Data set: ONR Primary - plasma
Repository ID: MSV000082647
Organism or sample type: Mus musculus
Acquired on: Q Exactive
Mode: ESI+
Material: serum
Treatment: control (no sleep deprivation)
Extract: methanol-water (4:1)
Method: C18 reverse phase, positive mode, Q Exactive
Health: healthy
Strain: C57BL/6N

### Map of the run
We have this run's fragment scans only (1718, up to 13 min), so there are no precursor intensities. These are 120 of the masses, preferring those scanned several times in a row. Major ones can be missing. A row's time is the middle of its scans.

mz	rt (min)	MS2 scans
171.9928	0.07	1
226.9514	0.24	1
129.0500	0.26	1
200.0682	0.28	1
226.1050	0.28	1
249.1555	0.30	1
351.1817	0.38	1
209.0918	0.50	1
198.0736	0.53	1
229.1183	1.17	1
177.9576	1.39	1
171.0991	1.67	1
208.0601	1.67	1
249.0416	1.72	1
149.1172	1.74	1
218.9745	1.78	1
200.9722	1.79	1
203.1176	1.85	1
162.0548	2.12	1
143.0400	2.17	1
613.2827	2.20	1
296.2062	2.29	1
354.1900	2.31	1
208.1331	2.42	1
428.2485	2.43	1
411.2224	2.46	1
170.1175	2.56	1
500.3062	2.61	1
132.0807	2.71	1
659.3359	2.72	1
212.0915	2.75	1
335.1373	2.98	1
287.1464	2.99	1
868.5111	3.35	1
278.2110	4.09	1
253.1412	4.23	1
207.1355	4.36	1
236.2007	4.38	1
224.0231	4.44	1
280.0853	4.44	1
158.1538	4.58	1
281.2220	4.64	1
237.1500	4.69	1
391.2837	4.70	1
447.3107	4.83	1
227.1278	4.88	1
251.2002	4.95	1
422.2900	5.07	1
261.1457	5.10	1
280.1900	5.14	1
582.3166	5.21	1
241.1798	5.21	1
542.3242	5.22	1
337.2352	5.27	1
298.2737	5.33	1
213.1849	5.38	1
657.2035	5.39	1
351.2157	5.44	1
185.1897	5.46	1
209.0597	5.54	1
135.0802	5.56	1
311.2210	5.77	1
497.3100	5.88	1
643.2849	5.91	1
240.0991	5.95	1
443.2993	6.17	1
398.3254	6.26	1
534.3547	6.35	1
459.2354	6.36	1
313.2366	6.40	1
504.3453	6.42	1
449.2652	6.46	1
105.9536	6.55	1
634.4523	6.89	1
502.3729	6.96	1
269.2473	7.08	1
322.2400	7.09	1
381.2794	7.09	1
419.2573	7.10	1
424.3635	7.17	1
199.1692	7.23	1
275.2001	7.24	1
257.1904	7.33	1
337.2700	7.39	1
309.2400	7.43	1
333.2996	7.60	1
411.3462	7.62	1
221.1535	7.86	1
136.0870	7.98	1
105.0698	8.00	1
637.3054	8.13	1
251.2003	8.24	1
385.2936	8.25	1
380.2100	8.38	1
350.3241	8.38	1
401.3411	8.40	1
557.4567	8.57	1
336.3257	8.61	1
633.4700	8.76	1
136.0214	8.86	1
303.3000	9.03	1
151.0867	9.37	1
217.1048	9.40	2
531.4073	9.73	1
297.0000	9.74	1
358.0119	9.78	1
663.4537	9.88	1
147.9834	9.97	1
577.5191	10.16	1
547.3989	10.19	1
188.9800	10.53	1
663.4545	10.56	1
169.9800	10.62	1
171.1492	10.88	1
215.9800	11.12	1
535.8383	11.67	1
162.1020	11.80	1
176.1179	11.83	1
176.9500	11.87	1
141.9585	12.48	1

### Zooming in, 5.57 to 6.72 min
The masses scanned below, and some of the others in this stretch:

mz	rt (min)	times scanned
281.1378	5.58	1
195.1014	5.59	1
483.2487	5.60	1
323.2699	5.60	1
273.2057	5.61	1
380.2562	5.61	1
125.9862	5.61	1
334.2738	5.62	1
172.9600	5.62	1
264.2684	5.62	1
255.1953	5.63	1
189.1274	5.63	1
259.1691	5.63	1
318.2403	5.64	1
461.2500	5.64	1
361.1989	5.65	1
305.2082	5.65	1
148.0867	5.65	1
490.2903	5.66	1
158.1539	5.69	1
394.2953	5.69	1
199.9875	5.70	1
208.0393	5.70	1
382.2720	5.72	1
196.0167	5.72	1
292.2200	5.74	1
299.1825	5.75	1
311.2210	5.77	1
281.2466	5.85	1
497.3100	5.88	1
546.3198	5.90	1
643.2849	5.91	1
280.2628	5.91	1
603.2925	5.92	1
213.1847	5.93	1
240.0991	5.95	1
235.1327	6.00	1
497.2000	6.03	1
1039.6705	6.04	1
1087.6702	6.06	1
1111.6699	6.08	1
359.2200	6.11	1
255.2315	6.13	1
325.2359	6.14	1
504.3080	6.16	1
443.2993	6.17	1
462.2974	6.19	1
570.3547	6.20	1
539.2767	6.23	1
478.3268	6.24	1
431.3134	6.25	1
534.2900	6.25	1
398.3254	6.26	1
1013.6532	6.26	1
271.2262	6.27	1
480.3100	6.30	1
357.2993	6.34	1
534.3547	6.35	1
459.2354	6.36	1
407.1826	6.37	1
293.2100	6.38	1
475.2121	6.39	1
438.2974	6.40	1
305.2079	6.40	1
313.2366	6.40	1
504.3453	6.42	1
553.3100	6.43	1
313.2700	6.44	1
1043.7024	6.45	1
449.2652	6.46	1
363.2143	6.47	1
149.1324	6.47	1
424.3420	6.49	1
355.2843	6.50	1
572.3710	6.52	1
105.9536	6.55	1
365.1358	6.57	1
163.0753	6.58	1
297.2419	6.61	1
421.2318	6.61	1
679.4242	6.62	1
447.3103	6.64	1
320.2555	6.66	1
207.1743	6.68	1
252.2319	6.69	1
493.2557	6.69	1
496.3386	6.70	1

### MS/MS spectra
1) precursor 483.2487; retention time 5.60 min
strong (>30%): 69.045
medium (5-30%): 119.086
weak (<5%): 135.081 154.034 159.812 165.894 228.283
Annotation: Tentative formulas, best first: C27H35N2O6+ 0.73. The first would be C27H34N2O6 as [M+H]+. Assuming C27H35N2O6+: fragment formulas: 119.086 C9H11+, 69.045 C3H5N2+.

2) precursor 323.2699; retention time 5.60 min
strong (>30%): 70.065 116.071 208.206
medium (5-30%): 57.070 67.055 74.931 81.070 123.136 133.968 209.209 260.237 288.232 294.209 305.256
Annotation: Tentative composition C19H35N2O2+.
Peak assignments:
m/z 288.232 C19H30NO+ loss of H2O + NH3
m/z 260.237 C18H30N+ loss of CH5NO2
m/z 208.206 C14H26N+ loss of C5H9NO2
m/z 116.071 C5H10NO2+
m/z 81.070 C6H9+
m/z 70.065 C4H8N+
m/z 67.055 C5H7+
m/z 57.070 C4H9+

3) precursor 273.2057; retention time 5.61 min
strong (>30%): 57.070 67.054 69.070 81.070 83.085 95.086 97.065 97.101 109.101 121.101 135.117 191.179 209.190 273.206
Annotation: Ion C15H29O4+, likely [M+H]+ of C15H28O4; structure open. Likely class: Fatty Acyls.
Candidates for C15H28O4 [M+H]+, with the chance of each:
Pentadecanedioic acid, O=C(O)CCCCCCCCCCCCCC(=O)O (46%)
none of these (54%)
Peak assignments:
m/z 273.206 C15H29O4+ precursor
m/z 209.190 C14H25O+ loss of CH2O2 + H2O
m/z 191.179 C14H23+
m/z 135.117 C10H15+
m/z 121.101 C9H13+
m/z 109.101 C8H13+ loss of C7H16O4
m/z 97.101 C7H13+ loss of C8H16O4
m/z 97.065 C6H9O+ loss of C9H20O3
m/z 95.086 C7H11+ loss of C8H18O4
m/z 83.085 C6H11+ loss of C9H18O4
m/z 81.070 C6H9+ loss of C9H20O4
m/z 69.070 C5H9+
m/z 67.054 C5H7+
m/z 57.070 C4H9+

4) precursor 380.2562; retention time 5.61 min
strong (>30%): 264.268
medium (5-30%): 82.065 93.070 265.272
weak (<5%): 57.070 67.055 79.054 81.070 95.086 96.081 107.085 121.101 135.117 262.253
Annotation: SPBP 18:1;O2, C18H38NO5P, [M+H]+ (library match). Class: sphingoid base phosphate.
Peak assignments:
m/z 135.117 C10H15+
m/z 121.101 C9H13+
m/z 107.085 C8H11+
m/z 96.081 C6H10N+
m/z 95.086 C7H11+
m/z 93.070 C7H9+
m/z 82.065 C5H8N+
m/z 81.070 C6H9+
m/z 79.054 C6H7+
m/z 67.055 C5H7+
m/z 57.070 C4H9+

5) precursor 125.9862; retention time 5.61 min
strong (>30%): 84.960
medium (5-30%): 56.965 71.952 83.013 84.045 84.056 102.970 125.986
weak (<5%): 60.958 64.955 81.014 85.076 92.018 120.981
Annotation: Likely calcium adduct ion: CaC3H4NO2+.

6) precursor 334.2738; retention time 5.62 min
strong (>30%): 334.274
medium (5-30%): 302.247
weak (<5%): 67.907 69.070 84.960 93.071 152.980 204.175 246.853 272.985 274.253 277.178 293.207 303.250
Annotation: Ion C21H36NO2+, likely [M+H]+ of C21H35NO2; structure open.
Peak assignments:
m/z 334.274 C21H36NO2+ precursor
m/z 302.247 C20H32NO+ loss of CH4O
m/z 274.253 C19H32N+ loss of C2H4O2

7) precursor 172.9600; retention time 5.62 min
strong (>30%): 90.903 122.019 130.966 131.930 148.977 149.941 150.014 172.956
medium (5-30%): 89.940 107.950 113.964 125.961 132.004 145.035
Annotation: Likely inorganic or metal-containing ion.

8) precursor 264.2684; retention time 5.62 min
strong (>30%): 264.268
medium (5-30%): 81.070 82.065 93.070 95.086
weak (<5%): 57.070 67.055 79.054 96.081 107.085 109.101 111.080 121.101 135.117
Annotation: The ion is C18H34N+.
Peak assignments:
m/z 264.268 C18H34N+ precursor
m/z 135.117 C10H15+ loss of C8H19N
m/z 121.101 C9H13+ loss of C9H21N
m/z 109.101 C8H13+ loss of C10H21N
m/z 107.085 C8H11+ loss of C10H23N
m/z 96.081 C6H10N+ loss of C12H24
m/z 95.086 C7H11+ loss of C11H23N
m/z 93.070 C7H9+ loss of C11H25N
m/z 82.065 C5H8N+ loss of C13H26
m/z 81.070 C6H9+ loss of C12H25N
m/z 79.054 C6H7+ loss of C12H27N
m/z 67.055 C5H7+ loss of C13H27N
m/z 57.070 C4H9+

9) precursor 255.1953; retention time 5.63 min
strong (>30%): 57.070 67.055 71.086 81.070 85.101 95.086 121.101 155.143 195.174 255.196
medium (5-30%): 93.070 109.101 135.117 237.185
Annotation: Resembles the [M+H-H2O]+ spectrum of 8-hydroxy-8-(3-octyloxiran-2-yl)octanoic acid (CCCCCCCCC1OC1C(O)CCCCCCC(=O)O, m/z 297.2424); the precursor differs by -C3H6. 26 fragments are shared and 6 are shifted. Ion formula C15H27O3+. The scaffold is a hypothesis.
Peak assignments:
m/z 255.196 C15H27O3+ precursor
m/z 237.185 C15H25O2+ loss of H2O
m/z 155.143 C10H19O+ loss of C5H8O2
m/z 135.117 C10H15+ loss of C5H12O3
m/z 121.101 C9H13+ loss of C6H14O3
m/z 109.101 C8H13+ loss of C7H14O3
m/z 95.086 C7H11+ loss of C8H16O3
m/z 93.070 C7H9+ loss of C8H18O3
m/z 85.101 C6H13+ loss of C9H14O3
m/z 81.070 C6H9+ loss of C9H18O3
m/z 71.086 C5H11+ loss of C10H16O3
m/z 67.055 C5H7+ loss of C10H20O3
m/z 57.070 C4H9+ loss of C11H18O3

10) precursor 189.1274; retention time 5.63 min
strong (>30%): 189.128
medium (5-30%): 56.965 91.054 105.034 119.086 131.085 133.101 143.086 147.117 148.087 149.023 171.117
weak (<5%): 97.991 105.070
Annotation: The ion is C13H17O+.
Peak assignments:
m/z 189.128 C13H17O+ precursor
m/z 171.117 C13H15+ loss of H2O
m/z 147.117 C11H15+ loss of C2H2O
m/z 143.086 C11H11+ loss of C2H6O
m/z 133.101 C10H13+ loss of C3H4O
m/z 131.085 C10H11+ loss of C3H6O
m/z 119.086 C9H11+ loss of C4H6O
m/z 105.070 C8H9+ loss of C5H8O
m/z 105.034 C7H5O+ loss of C6H12
m/z 91.054 C7H7+ loss of C6H10O

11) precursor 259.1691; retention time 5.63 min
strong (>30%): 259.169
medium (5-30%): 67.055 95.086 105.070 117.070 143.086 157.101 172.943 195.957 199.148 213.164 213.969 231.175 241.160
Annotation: Mass differences fit H2O to 241.160, CO to 231.175, CH2O2 to 213.164, C2H4O2 to 199.148. Small ions: 157.101 C12H13+, 143.086 C11H11+, 117.070 C9H9+, 105.070 C8H9+, 95.086 C7H11+, 67.055 C5H7+.

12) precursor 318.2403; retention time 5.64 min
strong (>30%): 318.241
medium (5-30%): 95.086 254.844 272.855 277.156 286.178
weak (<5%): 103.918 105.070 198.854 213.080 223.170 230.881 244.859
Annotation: Small ions: 105.070 C8H9+, 95.086 C7H11+.

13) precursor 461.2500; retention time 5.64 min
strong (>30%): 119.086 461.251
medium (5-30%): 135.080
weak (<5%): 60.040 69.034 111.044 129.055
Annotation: Tentative formulas, best first: C19H42O10P+ 0.30; C24H38NaO7+ 0.21; C21H37N2O9+ 0.11. Small ions: 135.080 C9H11O+, 129.055 C6H9O3+, 119.086 C9H11+, 69.034 C4H5O+.

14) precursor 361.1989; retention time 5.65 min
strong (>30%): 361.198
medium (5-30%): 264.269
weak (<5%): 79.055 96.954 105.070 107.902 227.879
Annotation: Small ions: 105.070 C8H9+, 79.055 C6H7+.

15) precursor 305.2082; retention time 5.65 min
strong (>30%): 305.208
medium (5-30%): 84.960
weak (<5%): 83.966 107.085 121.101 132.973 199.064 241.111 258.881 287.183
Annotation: The ion is C17H30NaO3+. This ion alone may not settle the call.

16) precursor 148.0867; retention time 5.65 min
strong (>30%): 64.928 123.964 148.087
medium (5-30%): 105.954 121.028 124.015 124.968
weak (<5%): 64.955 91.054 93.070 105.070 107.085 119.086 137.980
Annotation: Tentative composition C8H10N3+. The call may need more than this one scan. Much of the strong signal is not assigned to this ion.

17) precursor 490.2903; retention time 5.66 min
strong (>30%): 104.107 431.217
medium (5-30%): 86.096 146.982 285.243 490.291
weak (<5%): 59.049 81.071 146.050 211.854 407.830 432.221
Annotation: [M+Na]+ of LPC 14:0, C22H46NO7P; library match, given at the level the spectrum supports. Branching and the place of the chain on the backbone are not determined. (lysophosphatidylcholine).
Peak assignments:
m/z 490.291 C22H46NNaO7P+ precursor
m/z 431.217 C19H37NaO7P+ loss of C3H9N
m/z 285.243 C17H33O3+
m/z 146.982 C2H5NaO4P+
m/z 104.107 C5H14NO+
m/z 86.096 C5H12N+

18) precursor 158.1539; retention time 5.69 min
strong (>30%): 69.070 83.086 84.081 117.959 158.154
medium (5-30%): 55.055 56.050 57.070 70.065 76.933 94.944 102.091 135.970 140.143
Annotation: Ion C9H20NO+, likely [M+H]+ of C9H19NO; structure open.
Peak assignments:
m/z 158.154 C9H20NO+ precursor
m/z 140.143 C9H18N+ loss of H2O
m/z 102.091 C5H12NO+ loss of C4H8
m/z 84.081 C5H10N+ loss of C4H10O
m/z 83.086 C6H11+ loss of C3H9NO
m/z 70.065 C4H8N+ loss of C5H12O
m/z 69.070 C5H9+ loss of C4H11NO
m/z 57.070 C4H9+ loss of C5H11NO
m/z 56.050 C3H6N+ loss of C6H14O
m/z 55.055 C4H7+ loss of C5H13NO

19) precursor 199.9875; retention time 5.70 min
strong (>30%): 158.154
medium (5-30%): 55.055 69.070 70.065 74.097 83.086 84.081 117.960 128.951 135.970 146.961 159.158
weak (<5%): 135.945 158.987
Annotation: Likely inorganic or metal-containing ion.

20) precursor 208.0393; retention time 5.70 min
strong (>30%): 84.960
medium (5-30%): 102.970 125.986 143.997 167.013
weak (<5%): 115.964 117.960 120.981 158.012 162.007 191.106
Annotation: Likely calcium adduct ion: CaC7H10N3O2+.

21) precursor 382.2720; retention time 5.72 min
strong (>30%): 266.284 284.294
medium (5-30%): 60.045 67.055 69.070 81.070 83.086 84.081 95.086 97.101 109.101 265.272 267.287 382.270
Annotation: Lipid SPBP 18:0;O2 (C18H40NO5P, [M+H]+); chains and positions are not fixed.
Peak assignments:
m/z 382.270 C18H41NO5P+ precursor
m/z 284.294 C18H38NO+ loss of H3PO4
m/z 109.101 C8H13+
m/z 97.101 C7H13+
m/z 95.086 C7H11+
m/z 84.081 C5H10N+
m/z 83.086 C6H11+
m/z 81.070 C6H9+
m/z 69.070 C5H9+
m/z 67.055 C5H7+
m/z 60.045 C2H6NO+

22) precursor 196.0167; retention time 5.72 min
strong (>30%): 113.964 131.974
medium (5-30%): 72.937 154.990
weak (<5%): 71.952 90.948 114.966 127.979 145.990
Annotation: Likely inorganic or metal-containing ion.

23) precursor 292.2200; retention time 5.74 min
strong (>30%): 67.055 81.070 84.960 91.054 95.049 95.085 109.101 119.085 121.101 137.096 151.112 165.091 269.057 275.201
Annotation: Small ions: 91.054 C7H7+, 81.070 C6H9+, 67.055 C5H7+.

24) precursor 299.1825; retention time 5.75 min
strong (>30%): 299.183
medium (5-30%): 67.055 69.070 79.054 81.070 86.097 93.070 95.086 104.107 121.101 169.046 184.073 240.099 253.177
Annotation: Mass differences fit CH2O2 to 253.177. Small ions: 121.101 C9H13+, 104.107 C5H14NO+, 95.086 C7H11+, 93.070 C7H9+, 86.097 C5H12N+, 81.070 C6H9+, 79.054 C6H7+, 69.070 C5H9+, 67.055 C5H7+.

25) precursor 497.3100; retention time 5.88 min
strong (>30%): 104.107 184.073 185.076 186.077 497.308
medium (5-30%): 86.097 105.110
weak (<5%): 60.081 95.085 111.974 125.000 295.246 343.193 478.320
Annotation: Small ions: 104.107 C5H14NO+, 86.097 C5H12N+.

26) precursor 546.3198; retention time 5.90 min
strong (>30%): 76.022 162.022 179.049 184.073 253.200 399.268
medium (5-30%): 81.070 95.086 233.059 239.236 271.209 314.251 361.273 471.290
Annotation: Tentative formulas, best first: C26H48N3O7S+ 0.10. Small ions: 95.086 C7H11+, 81.070 C6H9+.

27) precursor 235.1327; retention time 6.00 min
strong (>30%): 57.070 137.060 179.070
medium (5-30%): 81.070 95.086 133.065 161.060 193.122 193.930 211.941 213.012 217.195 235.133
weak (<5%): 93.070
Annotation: Ion C14H19O3+, likely [M+H]+ of C14H18O3; structure open.
Peak assignments:
m/z 235.133 C14H19O3+ precursor
m/z 193.122 C12H17O2+ loss of C2H2O
m/z 179.070 C10H11O3+ loss of C4H8
m/z 161.060 C10H9O2+ loss of C4H10O
m/z 137.060 C8H9O2+ loss of C6H10O
m/z 133.065 C9H9O+ loss of C5H10O2
m/z 95.086 C7H11+ loss of C7H8O3
m/z 93.070 C7H9+ loss of C7H10O3
m/z 81.070 C6H9+ loss of C8H10O3
m/z 57.070 C4H9+ loss of C10H10O3

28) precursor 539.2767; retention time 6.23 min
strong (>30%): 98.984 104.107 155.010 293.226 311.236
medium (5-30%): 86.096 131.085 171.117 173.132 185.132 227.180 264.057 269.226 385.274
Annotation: Small ions: 173.132 C13H17+, 171.117 C13H15+, 131.085 C10H11+, 104.107 C5H14NO+, 86.096 C5H12N+.

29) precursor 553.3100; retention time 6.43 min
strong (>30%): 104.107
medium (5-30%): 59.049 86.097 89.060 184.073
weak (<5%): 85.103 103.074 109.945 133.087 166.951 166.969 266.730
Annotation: Small ions: 104.107 C5H14NO+, 89.060 C4H9O2+, 86.097 C5H12N+, 59.049 C3H7O+.

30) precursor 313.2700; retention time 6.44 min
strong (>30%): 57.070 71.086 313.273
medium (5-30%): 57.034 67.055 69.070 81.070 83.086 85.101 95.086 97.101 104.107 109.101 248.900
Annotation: Small ions: 109.101 C8H13+, 104.107 C5H14NO+, 97.101 C7H13+, 95.086 C7H11+, 85.101 C6H13+, 83.086 C6H11+, 81.070 C6H9+, 71.086 C5H11+, 69.070 C5H9+, 67.055 C5H7+, 57.070 C4H9+, 57.034 C3H5O+.

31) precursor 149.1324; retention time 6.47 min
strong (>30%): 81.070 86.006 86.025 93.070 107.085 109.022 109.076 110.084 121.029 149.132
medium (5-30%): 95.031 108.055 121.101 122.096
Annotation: The ion is C11H17+.

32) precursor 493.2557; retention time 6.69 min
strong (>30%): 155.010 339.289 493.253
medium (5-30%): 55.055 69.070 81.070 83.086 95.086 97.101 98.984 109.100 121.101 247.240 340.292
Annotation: Small ions: 121.101 C9H13+, 97.101 C7H13+, 95.086 C7H11+, 83.086 C6H11+, 81.070 C6H9+, 69.070 C5H9+, 55.055 C4H7+.

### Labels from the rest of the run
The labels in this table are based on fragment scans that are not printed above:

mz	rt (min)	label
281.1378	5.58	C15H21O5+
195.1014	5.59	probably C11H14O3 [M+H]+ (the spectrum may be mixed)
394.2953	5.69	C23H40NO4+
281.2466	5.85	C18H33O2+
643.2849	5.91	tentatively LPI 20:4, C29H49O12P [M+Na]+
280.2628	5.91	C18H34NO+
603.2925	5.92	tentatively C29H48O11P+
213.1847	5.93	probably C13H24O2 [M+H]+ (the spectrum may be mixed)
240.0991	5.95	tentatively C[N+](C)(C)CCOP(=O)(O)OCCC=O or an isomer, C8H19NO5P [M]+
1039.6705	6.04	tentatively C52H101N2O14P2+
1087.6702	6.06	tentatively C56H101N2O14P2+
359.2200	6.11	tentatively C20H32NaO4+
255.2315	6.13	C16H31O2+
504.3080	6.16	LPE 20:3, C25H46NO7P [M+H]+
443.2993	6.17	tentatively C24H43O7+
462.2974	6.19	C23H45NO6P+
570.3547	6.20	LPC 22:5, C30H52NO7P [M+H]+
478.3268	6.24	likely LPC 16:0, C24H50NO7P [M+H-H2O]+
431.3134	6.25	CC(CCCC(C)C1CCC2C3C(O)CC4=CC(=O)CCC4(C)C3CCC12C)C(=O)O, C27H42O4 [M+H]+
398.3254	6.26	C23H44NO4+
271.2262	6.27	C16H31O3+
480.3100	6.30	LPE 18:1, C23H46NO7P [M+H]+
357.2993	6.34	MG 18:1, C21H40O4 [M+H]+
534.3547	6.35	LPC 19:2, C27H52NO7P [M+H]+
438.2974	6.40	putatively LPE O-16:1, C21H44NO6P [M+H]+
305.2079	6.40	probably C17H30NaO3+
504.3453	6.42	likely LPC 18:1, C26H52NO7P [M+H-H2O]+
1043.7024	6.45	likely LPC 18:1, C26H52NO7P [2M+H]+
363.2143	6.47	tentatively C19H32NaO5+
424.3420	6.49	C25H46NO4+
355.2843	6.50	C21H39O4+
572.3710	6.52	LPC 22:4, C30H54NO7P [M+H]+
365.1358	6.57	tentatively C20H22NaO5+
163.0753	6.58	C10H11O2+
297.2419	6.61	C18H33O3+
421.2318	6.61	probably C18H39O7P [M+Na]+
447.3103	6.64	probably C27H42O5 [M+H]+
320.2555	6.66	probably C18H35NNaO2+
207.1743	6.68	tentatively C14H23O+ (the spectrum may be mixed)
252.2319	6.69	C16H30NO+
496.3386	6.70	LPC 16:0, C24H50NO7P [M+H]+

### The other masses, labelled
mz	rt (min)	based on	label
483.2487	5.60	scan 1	no label
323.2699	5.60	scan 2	tentatively C19H35N2O2+
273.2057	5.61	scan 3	probably C15H28O4 [M+H]+
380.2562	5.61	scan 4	putatively SPBP 18:1;O2, C18H38NO5P [M+H]+
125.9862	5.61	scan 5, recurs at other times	probably a calcium adduct ion (perhaps background, or a peak's tail)
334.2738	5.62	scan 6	probably C21H35NO2 [M+H]+
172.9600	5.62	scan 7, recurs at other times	probably an inorganic or metal-containing ion (perhaps background, or a peak's tail)
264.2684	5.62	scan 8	C18H34N+
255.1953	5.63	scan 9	C15H27O3+
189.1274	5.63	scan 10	C13H17O+
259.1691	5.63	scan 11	no label
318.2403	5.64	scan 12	no label
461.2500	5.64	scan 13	no label
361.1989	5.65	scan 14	no label
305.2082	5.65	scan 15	probably C17H30NaO3+
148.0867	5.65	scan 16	tentatively C8H10N3+ (the spectrum may be mixed)
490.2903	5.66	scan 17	putatively LPC 14:0, C22H46NO7P [M+Na]+
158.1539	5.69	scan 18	probably C9H19NO [M+H]+
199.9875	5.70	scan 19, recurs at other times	probably an inorganic or metal-containing ion (perhaps background, or a peak's tail)
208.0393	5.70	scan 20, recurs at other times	probably a calcium adduct ion (perhaps background, or a peak's tail)
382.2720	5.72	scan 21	SPBP 18:0;O2, C18H40NO5P [M+H]+
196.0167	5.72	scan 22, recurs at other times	probably an inorganic or metal-containing ion (perhaps background, or a peak's tail)
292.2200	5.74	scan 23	no label
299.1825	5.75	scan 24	no label
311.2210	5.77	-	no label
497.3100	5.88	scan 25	no label
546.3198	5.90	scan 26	no label
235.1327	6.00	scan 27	probably C14H18O3 [M+H]+
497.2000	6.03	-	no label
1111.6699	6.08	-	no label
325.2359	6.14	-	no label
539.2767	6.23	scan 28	no label
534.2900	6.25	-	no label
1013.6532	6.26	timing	probably [2M+Na]+ of the molecule that gives 478.3268 (likely LPC 16:0)
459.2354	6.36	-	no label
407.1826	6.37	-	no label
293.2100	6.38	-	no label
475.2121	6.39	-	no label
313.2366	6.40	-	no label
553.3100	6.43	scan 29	no label
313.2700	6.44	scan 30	no label
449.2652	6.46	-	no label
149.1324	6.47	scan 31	probably C11H17+
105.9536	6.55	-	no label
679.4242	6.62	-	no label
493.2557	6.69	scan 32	no label

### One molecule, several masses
- At 6.24 min, 2 masses probably come from one molecule, likely LPC 16:0 (C24H50NO7P): 478.3268 [M+H-H2O]+ and 1013.6532 [2M+Na]+.